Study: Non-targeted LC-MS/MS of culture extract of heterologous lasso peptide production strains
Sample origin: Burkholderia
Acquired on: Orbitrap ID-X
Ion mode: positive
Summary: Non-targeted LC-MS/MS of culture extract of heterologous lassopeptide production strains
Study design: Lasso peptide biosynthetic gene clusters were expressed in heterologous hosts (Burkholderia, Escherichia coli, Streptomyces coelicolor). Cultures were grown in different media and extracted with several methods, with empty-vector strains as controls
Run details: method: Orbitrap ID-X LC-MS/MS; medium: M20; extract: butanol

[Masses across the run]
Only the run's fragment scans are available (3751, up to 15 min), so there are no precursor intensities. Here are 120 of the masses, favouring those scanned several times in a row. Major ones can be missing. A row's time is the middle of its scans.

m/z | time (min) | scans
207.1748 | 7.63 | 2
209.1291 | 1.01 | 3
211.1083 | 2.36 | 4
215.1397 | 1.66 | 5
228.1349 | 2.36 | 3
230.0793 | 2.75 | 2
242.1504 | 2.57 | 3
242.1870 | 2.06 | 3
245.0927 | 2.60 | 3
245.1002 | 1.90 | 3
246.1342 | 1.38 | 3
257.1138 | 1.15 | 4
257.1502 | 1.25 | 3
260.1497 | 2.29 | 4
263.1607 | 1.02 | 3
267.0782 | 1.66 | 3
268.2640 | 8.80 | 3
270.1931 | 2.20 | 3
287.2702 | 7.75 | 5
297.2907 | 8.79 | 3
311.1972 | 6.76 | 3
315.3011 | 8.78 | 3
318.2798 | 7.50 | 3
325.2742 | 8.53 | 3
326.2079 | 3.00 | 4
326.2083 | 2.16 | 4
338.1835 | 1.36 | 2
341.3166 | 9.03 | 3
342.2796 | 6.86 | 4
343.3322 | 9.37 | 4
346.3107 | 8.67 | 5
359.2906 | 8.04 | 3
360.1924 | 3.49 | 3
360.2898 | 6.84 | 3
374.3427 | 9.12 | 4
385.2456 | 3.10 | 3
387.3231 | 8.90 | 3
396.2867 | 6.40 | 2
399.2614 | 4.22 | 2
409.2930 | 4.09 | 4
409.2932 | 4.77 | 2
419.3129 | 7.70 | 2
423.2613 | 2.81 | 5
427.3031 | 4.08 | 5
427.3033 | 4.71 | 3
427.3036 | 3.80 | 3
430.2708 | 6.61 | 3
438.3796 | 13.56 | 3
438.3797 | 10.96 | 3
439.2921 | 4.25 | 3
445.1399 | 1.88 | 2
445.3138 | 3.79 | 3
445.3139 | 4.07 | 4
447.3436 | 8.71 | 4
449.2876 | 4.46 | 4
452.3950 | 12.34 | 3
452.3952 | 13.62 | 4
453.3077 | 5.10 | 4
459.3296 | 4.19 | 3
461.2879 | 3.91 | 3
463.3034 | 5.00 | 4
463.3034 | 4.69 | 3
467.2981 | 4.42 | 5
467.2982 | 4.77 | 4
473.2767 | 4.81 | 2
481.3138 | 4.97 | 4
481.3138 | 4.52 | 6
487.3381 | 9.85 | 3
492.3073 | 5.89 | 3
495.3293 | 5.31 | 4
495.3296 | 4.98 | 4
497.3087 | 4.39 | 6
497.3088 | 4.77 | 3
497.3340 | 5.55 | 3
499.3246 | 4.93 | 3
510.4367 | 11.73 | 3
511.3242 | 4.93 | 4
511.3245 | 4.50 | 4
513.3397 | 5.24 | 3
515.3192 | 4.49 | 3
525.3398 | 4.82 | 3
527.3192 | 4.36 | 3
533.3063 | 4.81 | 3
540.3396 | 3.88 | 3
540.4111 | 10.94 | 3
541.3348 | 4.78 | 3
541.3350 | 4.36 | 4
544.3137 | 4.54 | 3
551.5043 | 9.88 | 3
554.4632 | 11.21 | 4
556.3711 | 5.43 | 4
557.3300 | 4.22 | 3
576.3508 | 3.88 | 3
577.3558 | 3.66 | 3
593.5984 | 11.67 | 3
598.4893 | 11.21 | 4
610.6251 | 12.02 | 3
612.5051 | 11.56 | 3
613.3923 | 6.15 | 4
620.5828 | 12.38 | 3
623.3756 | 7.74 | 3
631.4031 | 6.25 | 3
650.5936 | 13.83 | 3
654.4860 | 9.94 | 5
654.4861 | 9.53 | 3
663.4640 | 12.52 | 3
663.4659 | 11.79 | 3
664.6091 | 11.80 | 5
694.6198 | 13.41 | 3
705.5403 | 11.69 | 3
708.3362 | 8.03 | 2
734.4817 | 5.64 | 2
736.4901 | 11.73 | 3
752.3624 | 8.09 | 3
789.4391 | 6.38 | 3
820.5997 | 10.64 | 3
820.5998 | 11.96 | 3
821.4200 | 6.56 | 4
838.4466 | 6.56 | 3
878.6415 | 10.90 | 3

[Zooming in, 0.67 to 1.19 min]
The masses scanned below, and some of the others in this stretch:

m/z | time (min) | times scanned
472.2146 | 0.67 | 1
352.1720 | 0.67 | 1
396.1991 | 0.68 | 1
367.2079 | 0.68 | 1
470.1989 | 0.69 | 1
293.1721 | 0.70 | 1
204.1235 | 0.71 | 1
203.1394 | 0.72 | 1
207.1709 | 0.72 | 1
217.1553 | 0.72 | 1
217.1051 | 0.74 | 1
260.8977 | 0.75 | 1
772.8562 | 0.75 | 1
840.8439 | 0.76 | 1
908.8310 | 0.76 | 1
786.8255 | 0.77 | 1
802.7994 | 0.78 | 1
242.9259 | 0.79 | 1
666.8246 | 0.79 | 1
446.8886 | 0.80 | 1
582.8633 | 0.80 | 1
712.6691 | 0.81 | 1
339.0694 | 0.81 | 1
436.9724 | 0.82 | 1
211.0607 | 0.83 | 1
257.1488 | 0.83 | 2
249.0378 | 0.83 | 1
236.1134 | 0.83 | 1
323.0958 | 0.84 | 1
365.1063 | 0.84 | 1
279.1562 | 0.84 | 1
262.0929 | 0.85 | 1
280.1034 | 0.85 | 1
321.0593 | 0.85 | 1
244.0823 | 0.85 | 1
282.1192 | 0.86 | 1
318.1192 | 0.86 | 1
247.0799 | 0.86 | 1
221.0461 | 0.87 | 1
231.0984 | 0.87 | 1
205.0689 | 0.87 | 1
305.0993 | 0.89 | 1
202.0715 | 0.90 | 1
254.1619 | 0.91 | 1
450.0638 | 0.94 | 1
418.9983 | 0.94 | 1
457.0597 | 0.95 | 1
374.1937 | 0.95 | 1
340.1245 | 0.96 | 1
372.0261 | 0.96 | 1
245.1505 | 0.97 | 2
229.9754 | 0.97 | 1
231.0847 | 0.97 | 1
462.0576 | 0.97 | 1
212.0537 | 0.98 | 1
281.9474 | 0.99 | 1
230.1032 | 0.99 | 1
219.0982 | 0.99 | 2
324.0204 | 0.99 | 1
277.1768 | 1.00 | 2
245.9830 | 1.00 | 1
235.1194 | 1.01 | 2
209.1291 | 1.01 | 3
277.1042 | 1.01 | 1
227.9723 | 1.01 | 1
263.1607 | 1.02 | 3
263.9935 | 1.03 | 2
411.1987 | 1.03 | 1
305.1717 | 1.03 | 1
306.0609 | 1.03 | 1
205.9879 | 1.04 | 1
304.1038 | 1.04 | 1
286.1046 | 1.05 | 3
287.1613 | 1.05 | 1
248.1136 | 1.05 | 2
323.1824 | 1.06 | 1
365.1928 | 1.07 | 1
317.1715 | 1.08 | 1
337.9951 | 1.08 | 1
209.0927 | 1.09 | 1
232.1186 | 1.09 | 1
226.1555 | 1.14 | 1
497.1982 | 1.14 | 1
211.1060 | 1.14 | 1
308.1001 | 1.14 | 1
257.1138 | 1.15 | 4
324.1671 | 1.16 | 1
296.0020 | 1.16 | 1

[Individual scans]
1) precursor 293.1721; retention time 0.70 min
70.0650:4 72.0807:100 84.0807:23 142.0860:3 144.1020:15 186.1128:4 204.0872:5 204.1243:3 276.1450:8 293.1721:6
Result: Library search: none. Candidate ion formulas, none certain: C12H25N2O6+, score 0.49; C13H29N2OS2+, score 0.46. Low-mass fragments fit 144.1020 C7H14NO2+, 84.0807 C5H10N+, 72.0807 C4H10N+. Commonly read as 84.0807 (lysine or pipecolate immonium), though other structures fit.

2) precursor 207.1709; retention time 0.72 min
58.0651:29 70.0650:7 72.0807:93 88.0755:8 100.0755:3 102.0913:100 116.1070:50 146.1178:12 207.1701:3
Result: Ion formula C9H23N2O3+; adduct and structure open. Class: Organonitrogen compounds.
Fragment ions:
  58.0651 C3H8N+
  70.0650 C4H8N+
  72.0807 C4H10N+
  88.0755 C4H10NO+
  102.0913 C5H12NO+
  116.1070 C6H14NO+ (loss of C3H9NO2)
  146.1178 C7H16NO2+ (loss of C2H7NO)
  207.1701 C9H23N2O3+ (precursor)

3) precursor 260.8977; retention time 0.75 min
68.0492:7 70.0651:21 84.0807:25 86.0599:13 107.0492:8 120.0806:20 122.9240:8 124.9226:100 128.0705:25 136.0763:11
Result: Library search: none. No confident formula.

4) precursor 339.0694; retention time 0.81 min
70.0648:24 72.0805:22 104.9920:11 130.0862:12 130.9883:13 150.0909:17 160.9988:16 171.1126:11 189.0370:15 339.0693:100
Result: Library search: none. No confident formula. Low-mass fragments fit 130.0862 C6H12NO2+, 72.0805 C4H10N+, 70.0648 C4H8N+. Commonly read as 70.0648 (proline immonium), though other structures fit.

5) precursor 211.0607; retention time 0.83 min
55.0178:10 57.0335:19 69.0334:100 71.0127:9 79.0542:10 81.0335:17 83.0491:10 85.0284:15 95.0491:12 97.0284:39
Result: Ion formula C10H11O5+; adduct and structure open.
Fragment ions:
  55.0178 C3H3O+
  57.0335 C3H5O+
  69.0334 C4H5O+
  71.0127 C3H3O2+
  79.0542 C6H7+
  81.0335 C5H5O+
  83.0491 C5H7O+
  85.0284 C4H5O2+
  95.0491 C6H7O+
  97.0284 C5H5O2+

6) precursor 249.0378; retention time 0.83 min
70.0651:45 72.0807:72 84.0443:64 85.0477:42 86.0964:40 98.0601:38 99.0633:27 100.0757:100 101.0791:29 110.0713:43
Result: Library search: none. No confident formula. Low-mass fragments fit 110.0713 C5H8N3+, 100.0757 C5H10NO+, 98.0601 C5H8NO+, 84.0443 C4H6NO+, 72.0807 C4H10N+, 70.0651 C4H8N+. Commonly read as 110.0713 (histidine immonium), 84.0443 (glutamate or glutamine fragment), 70.0651 (proline immonium), though other structures fit.

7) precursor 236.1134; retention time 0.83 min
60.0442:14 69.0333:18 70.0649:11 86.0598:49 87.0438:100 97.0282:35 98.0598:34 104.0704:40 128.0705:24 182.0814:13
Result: Ion C9H18NO6+, likely [M+H]+ of C9H17NO6; structure open. Class: Carboxylic acids and derivatives.
Fragment ions:
  60.0442 C2H6NO+
  69.0333 C4H5O+
  70.0649 C4H8N+
  86.0598 C4H8NO+
  87.0438 C4H7O2+
  97.0282 C5H5O2+
  98.0598 C5H8NO+
  104.0704 C4H10NO2+
  128.0705 C6H10NO2+
  182.0814 C9H12NO3+ (loss of 3 H2O)

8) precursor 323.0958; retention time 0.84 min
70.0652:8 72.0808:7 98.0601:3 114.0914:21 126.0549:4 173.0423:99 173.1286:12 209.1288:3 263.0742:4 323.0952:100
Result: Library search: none. No confident formula. Low-mass fragments fit 114.0914 C6H12NO+, 72.0808 C4H10N+, 70.0652 C4H8N+.

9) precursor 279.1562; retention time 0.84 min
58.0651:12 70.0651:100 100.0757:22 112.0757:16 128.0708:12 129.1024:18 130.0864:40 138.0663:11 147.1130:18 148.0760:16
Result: Best ion formula, uncertain: C11H23N2O6+. This scan alone may not settle the call.
Fragment ions:
  58.0651 C3H8N+
  70.0651 C4H8N+
  100.0757 C5H10NO+
  112.0757 C6H10NO+
  128.0708 C6H10NO2+
  129.1024 C6H13N2O+
  130.0864 C6H12NO2+
  147.1130 C6H15N2O2+
  148.0760 C9H10NO+
Candidates for C11H22N2O6 [M+H]+, with the chance of each:
  0.25 NC(CCCCNCC(=O)C(O)C(O)CO)C(=O)O
  0.15 NC(CCCCNCC1(O)OCC(O)C1O)C(=O)O
  0.60 not listed

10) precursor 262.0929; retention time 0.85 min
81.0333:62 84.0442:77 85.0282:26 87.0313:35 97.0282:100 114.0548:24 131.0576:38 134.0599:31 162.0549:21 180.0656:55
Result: Ion formula C10H16NO7+; adduct and structure open.
Fragment ions:
  81.0333 C5H5O+
  84.0442 C4H6NO+
  85.0282 C4H5O2+
  97.0282 C5H5O2+
  114.0548 C5H8NO2+
  134.0599 C8H8NO+
  162.0549 C9H8NO2+
  180.0656 C9H10NO3+
Candidates for C10H15NO7 [M+H]+, with the chance of each:
  0.07 O=C(O)C1CCC(=O)N1CC1(O)OCC(O)C1O (in silico)
  0.07 O=C(O)CCC(C(=O)O)N1CC(O)CC1C(=O)O
  0.03 O=C(O)C1CCC(=O)N1CC1OC(O)C(O)C1O (in silico)
  0.83 not listed

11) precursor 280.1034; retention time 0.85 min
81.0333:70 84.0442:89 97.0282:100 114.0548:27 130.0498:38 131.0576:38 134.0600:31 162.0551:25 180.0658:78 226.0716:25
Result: Ion C10H18NO8+, likely [M+H]+ of C10H17NO8; structure open. Class: Carboxylic acids and derivatives.
Fragment ions:
  81.0333 C5H5O+
  84.0442 C4H6NO+
  97.0282 C5H5O2+
  114.0548 C5H8NO2+
  130.0498 C5H8NO3+
  134.0600 C8H8NO+
  162.0551 C9H8NO2+
  180.0658 C9H10NO3+
  226.0716 C10H12NO5+ (loss of 3 H2O)
Candidates for C10H17NO8 [M+H]+, with the chance of each:
  0.07 O=C(O)CCC(NCC1(O)OCC(O)C1O)C(=O)O (in silico)
  0.04 O=C(O)CCC(NCC(=O)C(O)C(O)CO)C(=O)O (in silico)
  0.04 NC(CCC(=O)O)C(=O)OCC1OC(O)C(O)C1O
  0.85 not listed

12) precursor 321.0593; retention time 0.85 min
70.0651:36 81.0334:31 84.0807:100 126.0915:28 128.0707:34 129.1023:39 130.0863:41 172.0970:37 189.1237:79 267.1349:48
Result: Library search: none. No confident formula. Low-mass fragments fit 172.0970 C8H14NO3+, 130.0863 C6H12NO2+, 129.1023 C6H13N2O+, 128.0707 C6H10NO2+, 84.0807 C5H10N+, 81.0334 C5H5O+, 70.0651 C4H8N+. Commonly read as 84.0807 (lysine or pipecolate immonium), 70.0651 (proline immonium), though other structures fit.

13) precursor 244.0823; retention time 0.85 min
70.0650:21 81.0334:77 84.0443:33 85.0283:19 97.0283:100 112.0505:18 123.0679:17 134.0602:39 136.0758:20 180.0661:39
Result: Elutes with scan 11, and the two masses fit one molecule, C10H17NO8, as [M+H]+ there and [M+H-2H2O]+ here. So this ion is probably C10H14NO6+.
Fragment ions:
  70.0650 C4H8N+
  81.0334 C5H5O+
  84.0443 C4H6NO+
  85.0283 C4H5O2+
  97.0283 C5H5O2+
  123.0679 C7H9NO+•
  134.0602 C8H8NO+
  136.0758 C8H10NO+
  180.0661 C9H10NO3+ (loss of CH2O2 + H2O)

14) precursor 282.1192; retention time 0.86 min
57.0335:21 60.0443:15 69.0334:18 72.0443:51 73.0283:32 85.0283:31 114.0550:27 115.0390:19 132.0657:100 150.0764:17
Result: Ion formula C10H20NO8+; adduct and structure open. Class: Organooxygen compounds.
Fragment ions:
  57.0335 C3H5O+
  60.0443 C2H6NO+
  69.0334 C4H5O+
  72.0443 C3H6NO+
  73.0283 C3H5O2+
  85.0283 C4H5O2+
  114.0550 C5H8NO2+
  115.0390 C5H7O3+
  132.0657 C5H10NO3+
  150.0764 C5H12NO4+

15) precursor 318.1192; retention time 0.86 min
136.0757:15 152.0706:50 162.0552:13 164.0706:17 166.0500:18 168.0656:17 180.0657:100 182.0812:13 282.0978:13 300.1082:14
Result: Ion formula C13H20NO8+; adduct and structure open.
Fragment ions:
  136.0757 C8H10NO+
  152.0706 C8H10NO2+
  162.0552 C9H8NO2+
  164.0706 C9H10NO2+
  166.0500 C8H8NO3+
  168.0656 C8H10NO3+
  180.0657 C9H10NO3+
  182.0812 C9H12NO3+
  282.0978 C13H16NO6+ (loss of 2 H2O)
  300.1082 C13H18NO7+ (loss of H2O)

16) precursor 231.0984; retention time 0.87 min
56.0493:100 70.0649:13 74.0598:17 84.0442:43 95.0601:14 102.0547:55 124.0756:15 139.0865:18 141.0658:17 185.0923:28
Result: Ion formula C9H15N2O5+; adduct and structure open. Class: Carboxylic acids and derivatives.
Fragment ions:
  56.0493 C3H6N+
  70.0649 C4H8N+
  74.0598 C3H8NO+
  84.0442 C4H6NO+
  95.0601 C5H7N2+
  102.0547 C4H8NO2+
  124.0756 C7H10NO+
  139.0865 C7H11N2O+ (loss of C2H4O4)
  141.0658 C6H9N2O2+ (loss of C3H6O3)
  185.0923 C8H13N2O3+ (loss of CH2O2)

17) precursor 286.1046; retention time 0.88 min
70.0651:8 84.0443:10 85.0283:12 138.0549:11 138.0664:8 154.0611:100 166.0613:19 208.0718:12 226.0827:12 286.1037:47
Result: Best ion formula, uncertain: C11H16N3O6+.
Fragment ions:
  70.0651 C4H8N+
  84.0443 C4H6NO+
  85.0283 C4H5O2+
  138.0549 C7H8NO2+
  138.0664 C6H8N3O+
  154.0611 C6H8N3O2+
  166.0613 C7H8N3O2+
  208.0718 C9H10N3O3+ (loss of C2H6O3)
  226.0827 C9H12N3O4+ (loss of C2H4O2)
  286.1037 C11H16N3O6+ (precursor)

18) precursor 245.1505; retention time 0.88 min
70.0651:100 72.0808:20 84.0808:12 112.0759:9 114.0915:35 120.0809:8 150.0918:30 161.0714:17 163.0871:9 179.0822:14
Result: Ion formula C11H21N2O4+; adduct and structure open.
Fragment ions:
  70.0651 C4H8N+
  72.0808 C4H10N+
  84.0808 C5H10N+
  112.0759 C6H10NO+
  114.0915 C6H12NO+
  120.0809 C8H10N+
  150.0918 C9H12NO+
  161.0714 C9H9N2O+
  163.0871 C9H11N2O+
  179.0822 C9H11N2O2+

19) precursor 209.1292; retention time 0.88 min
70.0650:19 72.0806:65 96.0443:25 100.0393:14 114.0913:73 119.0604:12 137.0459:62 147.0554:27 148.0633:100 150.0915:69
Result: Ion formula C11H17N2O2+; adduct and structure open.
Fragment ions:
  70.0650 C4H8N+
  72.0806 C4H10N+
  96.0443 C5H6NO+
  100.0393 C4H6NO2+
  114.0913 C6H12NO+ (loss of C5H5NO)
  119.0604 C7H7N2+ (loss of C4H10O2)
  147.0554 C8H7N2O+
  148.0633 C8H8N2O+•
  150.0915 C9H12NO+ (loss of C2H5NO)

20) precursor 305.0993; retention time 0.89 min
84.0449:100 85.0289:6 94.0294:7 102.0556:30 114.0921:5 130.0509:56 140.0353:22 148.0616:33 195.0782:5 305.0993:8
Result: Ion C11H17N2O8+, likely [M+H]+ of C11H16N2O8; structure open. Class: Carboxylic acids and derivatives.
Fragment ions:
  84.0449 C4H6NO+
  85.0289 C4H5O2+
  94.0294 C5H4NO+
  102.0556 C4H8NO2+
  114.0921 C6H12NO+
  130.0509 C5H8NO3+
  305.0993 C11H17N2O8+ (precursor)
Candidates for C11H16N2O8 [M+H]+, with the chance of each:
  0.05 NC(CCC(=O)O)C(=O)C(=O)NC(CCC(=O)O)C(=O)O
  0.05 O=C(O)CCC(N=CNC(CCC(=O)O)C(=O)O)C(=O)O (in silico)
  0.90 not listed

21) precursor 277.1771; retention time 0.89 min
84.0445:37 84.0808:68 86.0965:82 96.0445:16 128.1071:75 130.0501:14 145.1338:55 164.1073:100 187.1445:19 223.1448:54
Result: Ion C12H25N2O5+, likely [M+H]+ of C12H24N2O5; structure open.
Fragment ions:
  84.0445 C4H6NO+
  84.0808 C5H10N+
  86.0965 C5H12N+
  96.0445 C5H6NO+
  128.1071 C7H14NO+
  130.0501 C5H8NO3+
  145.1338 C7H17N2O+
  164.1073 C10H14NO+
  187.1445 C9H19N2O2+ (loss of C3H6O3)
  223.1448 C12H19N2O2+ (loss of 3 H2O)

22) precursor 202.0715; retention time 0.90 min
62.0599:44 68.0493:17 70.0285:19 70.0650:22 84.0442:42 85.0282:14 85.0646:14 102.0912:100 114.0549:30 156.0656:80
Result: Ion formula C8H12NO5+; adduct and structure open.
Fragment ions:
  62.0599 C2H8NO+
  68.0493 C4H6N+
  70.0285 C3H4NO+
  70.0650 C4H8N+
  84.0442 C4H6NO+
  85.0282 C4H5O2+
  85.0646 C5H9O+
  102.0912 C5H12NO+ (loss of C3O4)
  114.0549 C5H8NO2+ (loss of C3H4O3)
  156.0656 C7H10NO3+ (loss of CH2O2)

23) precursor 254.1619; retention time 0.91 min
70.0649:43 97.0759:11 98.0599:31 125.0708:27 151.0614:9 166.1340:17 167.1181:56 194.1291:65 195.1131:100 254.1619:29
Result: Ion formula C11H20N5O2+; adduct and structure open. Class: Carboxylic acids and derivatives.
Fragment ions:
  70.0649 C4H8N+
  97.0759 C5H9N2+
  98.0599 C5H8NO+
  125.0708 C6H9N2O+
  151.0614 C6H7N4O+
  166.1340 C9H16N3+ (loss of C2H4N2O2)
  167.1181 C9H15N2O+ (loss of C2H5N3O)
  194.1291 C10H16N3O+ (loss of CH4N2O)
  195.1131 C10H15N2O2+ (loss of CH5N3)
  254.1619 C11H20N5O2+ (precursor)

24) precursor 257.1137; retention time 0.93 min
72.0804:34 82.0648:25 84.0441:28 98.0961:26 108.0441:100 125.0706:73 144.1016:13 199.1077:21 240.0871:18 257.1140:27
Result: Ion formula C11H17N2O5+; adduct and structure open.
Fragment ions:
  72.0804 C4H10N+
  82.0648 C5H8N+
  84.0441 C4H6NO+
  98.0961 C6H12N+
  108.0441 C6H6NO+
  125.0706 C6H9N2O+
  144.1016 C7H14NO2+
  199.1077 C9H15N2O3+ (loss of C2H2O2)
  240.0871 C11H14NO5+ (loss of NH3)
  257.1140 C11H17N2O5+ (precursor)
Candidates for C11H16N2O5 [M+H]+, with the chance of each:
  0.52 1-(beta-Ribofuranosyl)-1,4-dihydronicotinamide, NC(=O)C1=CN(C2OC(CO)C(O)C2O)C=CC1
  0.48 not listed

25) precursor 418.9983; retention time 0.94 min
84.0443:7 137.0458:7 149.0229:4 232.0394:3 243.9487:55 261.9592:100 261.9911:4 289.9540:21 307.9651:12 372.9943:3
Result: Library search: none. No confident formula. Neutral losses: C5H7NO3 to 289.9540. Low-mass fragments fit 137.0458 C5H5N4O+, 84.0443 C4H6NO+.

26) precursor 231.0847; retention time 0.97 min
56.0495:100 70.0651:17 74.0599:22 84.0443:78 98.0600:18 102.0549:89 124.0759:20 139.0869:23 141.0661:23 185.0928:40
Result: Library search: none. No confident formula. Low-mass fragments fit 141.0661 C6H9N2O2+, 139.0869 C7H11N2O+, 124.0759 C7H10NO+, 102.0549 C4H8NO2+, 98.0600 C5H8NO+, 84.0443 C4H6NO+, 74.0599 C3H8NO+, 70.0651 C4H8N+, 56.0495 C3H6N+. Commonly read as 84.0443 (glutamate or glutamine fragment), 70.0651 (proline immonium), though other structures fit.

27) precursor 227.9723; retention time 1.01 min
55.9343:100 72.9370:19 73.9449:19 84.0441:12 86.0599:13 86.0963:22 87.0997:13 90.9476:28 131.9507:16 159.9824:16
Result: Likely inorganic or metal-containing ion.

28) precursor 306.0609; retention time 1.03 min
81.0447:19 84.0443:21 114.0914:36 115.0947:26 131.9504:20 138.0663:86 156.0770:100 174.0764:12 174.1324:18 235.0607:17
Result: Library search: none. No confident formula. Low-mass fragments fit 138.0663 C6H8N3O+, 84.0443 C4H6NO+, 81.0447 C4H5N2+. Commonly read as 84.0443 (glutamate or glutamine fragment), though other structures fit.

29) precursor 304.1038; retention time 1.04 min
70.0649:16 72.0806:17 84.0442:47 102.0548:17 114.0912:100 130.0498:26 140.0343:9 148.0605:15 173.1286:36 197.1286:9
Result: Best ion formula, uncertain: C12H18NO8+.
Fragment ions:
  70.0649 C4H8N+
  72.0806 C4H10N+
  84.0442 C4H6NO+
  102.0548 C4H8NO2+
  114.0912 C6H12NO+
  130.0498 C5H8NO3+
  140.0343 C6H6NO3+
  148.0605 C5H10NO4+

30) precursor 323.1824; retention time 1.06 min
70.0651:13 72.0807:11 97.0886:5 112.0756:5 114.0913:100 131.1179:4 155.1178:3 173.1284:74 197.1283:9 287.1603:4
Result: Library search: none. Candidate ion formulas, none certain: C13H27N2O7+, score 0.84; C14H31N2O2S2+, score 0.12. Top candidate: [M+H]+ of C13H26N2O7. Under C13H27N2O7+: assigned product ions: 287.1603 C13H23N2O5+, 197.1283 C10H17N2O2+, 173.1284 C8H17N2O2+, 114.0913 C6H12NO+, 112.0756 C6H10NO+, 72.0807 C4H10N+, 70.0651 C4H8N+.

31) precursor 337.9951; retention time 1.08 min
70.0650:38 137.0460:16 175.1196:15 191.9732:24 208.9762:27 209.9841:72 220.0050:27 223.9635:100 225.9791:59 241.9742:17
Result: Probably not a sample metabolite as such: iron adduct ion, FeC10H10N4O6+.

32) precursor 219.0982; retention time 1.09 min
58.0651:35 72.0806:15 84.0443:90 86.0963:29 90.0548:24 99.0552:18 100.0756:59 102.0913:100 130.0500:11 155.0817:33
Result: Ion C8H15N2O5+, likely [M+H]+ of C8H14N2O5; structure open. Class: Carboxylic acids and derivatives.
Fragment ions:
  58.0651 C3H8N+
  72.0806 C4H10N+
  84.0443 C4H6NO+
  86.0963 C5H12N+
  90.0548 C3H8NO2+
  99.0552 C4H7N2O+
  100.0756 C5H10NO+
  102.0913 C5H12NO+
  130.0500 C5H8NO3+ (loss of C3H7NO2)
  155.0817 C7H11N2O2+ (loss of CH2O2 + H2O)

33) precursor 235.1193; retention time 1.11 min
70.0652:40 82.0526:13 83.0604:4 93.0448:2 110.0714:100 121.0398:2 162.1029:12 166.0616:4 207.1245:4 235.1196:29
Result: [M+H]+ of Cyclo(his-pro) (C11H14N4O2); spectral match. O=C1NC(Cc2cnc[nH]2)C(=O)N2CCCC12. Compound class: Organic acids and derivatives / Carboxylic acids and derivatives.
Fragment ions:
  70.0652 C4H8N+
  83.0604 C4H7N2+
  93.0448 C5H5N2+
  110.0714 C5H8N3+
  121.0398 C6H5N2O+
  162.1029 C9H12N3+ (loss of C2H3NO2)
  166.0616 C7H8N3O2+ (loss of C4H7N)
  207.1245 C10H15N4O+ (loss of CO)
  235.1196 C11H15N4O2+ (precursor)

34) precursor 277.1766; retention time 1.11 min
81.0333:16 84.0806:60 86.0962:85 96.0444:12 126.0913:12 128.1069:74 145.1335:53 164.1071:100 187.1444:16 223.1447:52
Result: Ion C12H25N2O5+, likely [M+H]+ of C12H24N2O5; structure open.
Fragment ions:
  81.0333 C5H5O+
  84.0806 C5H10N+
  86.0962 C5H12N+
  96.0444 C5H6NO+
  126.0913 C7H12NO+
  128.1069 C7H14NO+
  145.1335 C7H17N2O+
  164.1071 C10H14NO+
  187.1444 C9H19N2O2+ (loss of C3H6O3)
  223.1447 C12H19N2O2+ (loss of 3 H2O)

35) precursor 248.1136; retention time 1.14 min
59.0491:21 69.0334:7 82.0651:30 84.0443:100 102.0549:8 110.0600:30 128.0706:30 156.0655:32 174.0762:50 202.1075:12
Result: Ion C10H18NO6+, likely [M+H]+ of C10H17NO6; structure open. Class: Carboxylic acids and derivatives.
Fragment ions:
  59.0491 C3H7O+
  69.0334 C4H5O+
  82.0651 C5H8N+
  84.0443 C4H6NO+
  102.0549 C4H8NO2+
  110.0600 C6H8NO+
  128.0706 C6H10NO2+
  156.0655 C7H10NO3+ (loss of C3H8O3)
  174.0762 C7H12NO4+ (loss of C3H6O2)
  202.1075 C9H16NO4+ (loss of CH2O2)
Candidates for C10H17NO6 [M+H]+, with the chance of each:
  0.11 COC(=O)CC(C)NC(CCC(=O)O)C(=O)O (in silico)
  0.89 not listed

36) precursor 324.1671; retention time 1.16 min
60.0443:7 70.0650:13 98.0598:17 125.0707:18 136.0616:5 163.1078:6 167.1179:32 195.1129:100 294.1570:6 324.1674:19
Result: Ion C14H22N5O4+, likely [M+H]+ of C14H21N5O4; structure open.
Fragment ions:
  60.0443 C2H6NO+
  70.0650 C4H8N+
  98.0598 C5H8NO+
  125.0707 C6H9N2O+
  136.0616 C5H6N5+
  163.1078 C6H15N2O3+
  167.1179 C9H15N2O+
  195.1129 C10H15N2O2+
  294.1570 C13H20N5O3+ (loss of CH2O)
  324.1674 C14H22N5O4+ (precursor)

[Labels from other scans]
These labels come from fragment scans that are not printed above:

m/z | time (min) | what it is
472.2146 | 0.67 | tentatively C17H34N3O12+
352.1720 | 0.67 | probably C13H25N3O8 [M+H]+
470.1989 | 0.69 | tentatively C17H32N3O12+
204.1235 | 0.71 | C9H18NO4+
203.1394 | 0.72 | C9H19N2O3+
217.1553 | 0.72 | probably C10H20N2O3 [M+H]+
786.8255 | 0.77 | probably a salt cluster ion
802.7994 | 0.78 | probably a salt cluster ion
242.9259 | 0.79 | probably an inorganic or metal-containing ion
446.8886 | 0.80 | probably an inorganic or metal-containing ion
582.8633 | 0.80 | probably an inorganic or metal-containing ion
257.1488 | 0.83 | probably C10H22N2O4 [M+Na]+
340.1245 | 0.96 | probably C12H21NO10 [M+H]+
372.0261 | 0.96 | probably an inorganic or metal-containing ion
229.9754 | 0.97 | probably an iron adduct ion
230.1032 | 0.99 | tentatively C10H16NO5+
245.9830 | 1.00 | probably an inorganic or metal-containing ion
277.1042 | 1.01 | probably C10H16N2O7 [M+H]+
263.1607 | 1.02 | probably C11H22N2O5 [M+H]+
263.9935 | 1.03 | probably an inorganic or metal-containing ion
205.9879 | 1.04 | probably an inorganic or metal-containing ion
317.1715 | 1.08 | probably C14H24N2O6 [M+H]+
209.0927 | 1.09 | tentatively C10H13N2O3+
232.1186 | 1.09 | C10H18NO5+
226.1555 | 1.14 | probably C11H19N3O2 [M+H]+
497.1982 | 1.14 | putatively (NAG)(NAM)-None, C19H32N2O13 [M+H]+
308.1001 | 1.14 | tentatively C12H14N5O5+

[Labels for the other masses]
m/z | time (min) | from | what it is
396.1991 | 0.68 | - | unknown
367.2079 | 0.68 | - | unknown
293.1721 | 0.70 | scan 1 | unknown
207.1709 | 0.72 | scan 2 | C9H23N2O3+
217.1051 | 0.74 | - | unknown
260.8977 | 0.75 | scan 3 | unknown
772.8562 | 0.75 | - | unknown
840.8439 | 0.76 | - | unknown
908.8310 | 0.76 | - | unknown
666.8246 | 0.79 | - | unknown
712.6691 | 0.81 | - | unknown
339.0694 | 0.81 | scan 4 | unknown
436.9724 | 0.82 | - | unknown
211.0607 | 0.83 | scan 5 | C10H11O5+
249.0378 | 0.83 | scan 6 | unknown
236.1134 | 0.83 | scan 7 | probably C9H17NO6 [M+H]+
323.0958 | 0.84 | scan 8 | unknown
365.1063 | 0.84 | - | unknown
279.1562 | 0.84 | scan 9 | tentatively C11H23N2O6+
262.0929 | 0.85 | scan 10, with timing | probably [M+H-H2O]+ of the molecule that gives 280.1034 (C10H17NO8)
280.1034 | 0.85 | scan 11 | probably C10H17NO8 [M+H]+
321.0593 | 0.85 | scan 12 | unknown
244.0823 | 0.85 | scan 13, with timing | probably [M+H-2H2O]+ of the molecule that gives 280.1034 (C10H17NO8)
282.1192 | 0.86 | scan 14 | C10H20NO8+
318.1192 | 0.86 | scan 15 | C13H20NO8+
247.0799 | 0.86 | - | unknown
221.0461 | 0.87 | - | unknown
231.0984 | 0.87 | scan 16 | C9H15N2O5+
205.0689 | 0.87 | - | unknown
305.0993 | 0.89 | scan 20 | probably C11H16N2O8 [M+H]+
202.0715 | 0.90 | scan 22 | C8H12NO5+
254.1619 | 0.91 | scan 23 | C11H20N5O2+
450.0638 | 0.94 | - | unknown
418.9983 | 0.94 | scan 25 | unknown
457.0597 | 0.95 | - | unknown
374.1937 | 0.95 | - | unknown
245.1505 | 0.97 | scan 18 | C11H21N2O4+
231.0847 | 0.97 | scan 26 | unknown
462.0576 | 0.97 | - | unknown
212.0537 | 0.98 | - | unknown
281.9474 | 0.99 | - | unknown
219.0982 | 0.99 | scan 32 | probably C8H14N2O5 [M+H]+
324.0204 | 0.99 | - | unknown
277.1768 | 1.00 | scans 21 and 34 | probably C12H24N2O5 [M+H]+
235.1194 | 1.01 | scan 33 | putatively Cyclo(his-pro), C11H14N4O2 [M+H]+
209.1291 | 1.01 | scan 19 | C11H17N2O2+
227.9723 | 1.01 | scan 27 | probably an inorganic or metal-containing ion
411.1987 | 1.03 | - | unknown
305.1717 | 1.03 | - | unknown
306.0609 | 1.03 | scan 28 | unknown
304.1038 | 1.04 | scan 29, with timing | probably [M+H-2H2O]+ of the molecule that gives 340.1245 (C12H21NO10)
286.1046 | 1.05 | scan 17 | tentatively C11H16N3O6+
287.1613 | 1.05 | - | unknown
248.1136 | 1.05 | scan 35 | probably C10H17NO6 [M+H]+
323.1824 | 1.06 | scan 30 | unknown
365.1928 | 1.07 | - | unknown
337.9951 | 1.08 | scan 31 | probably an iron adduct ion
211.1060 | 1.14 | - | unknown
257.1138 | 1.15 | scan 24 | C11H17N2O5+
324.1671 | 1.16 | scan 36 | probably C14H21N5O4 [M+H]+
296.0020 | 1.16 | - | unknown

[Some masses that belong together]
- At 0.85 min, 3 masses probably come from one molecule, C10H17NO8: 280.1034 [M+H]+, 262.0929 [M+H-H2O]+ and 244.0823 [M+H-2H2O]+.
- At 0.96 min, 2 masses probably come from one molecule, C12H21NO10: 340.1245 [M+H]+ and 304.1038 [M+H-2H2O]+.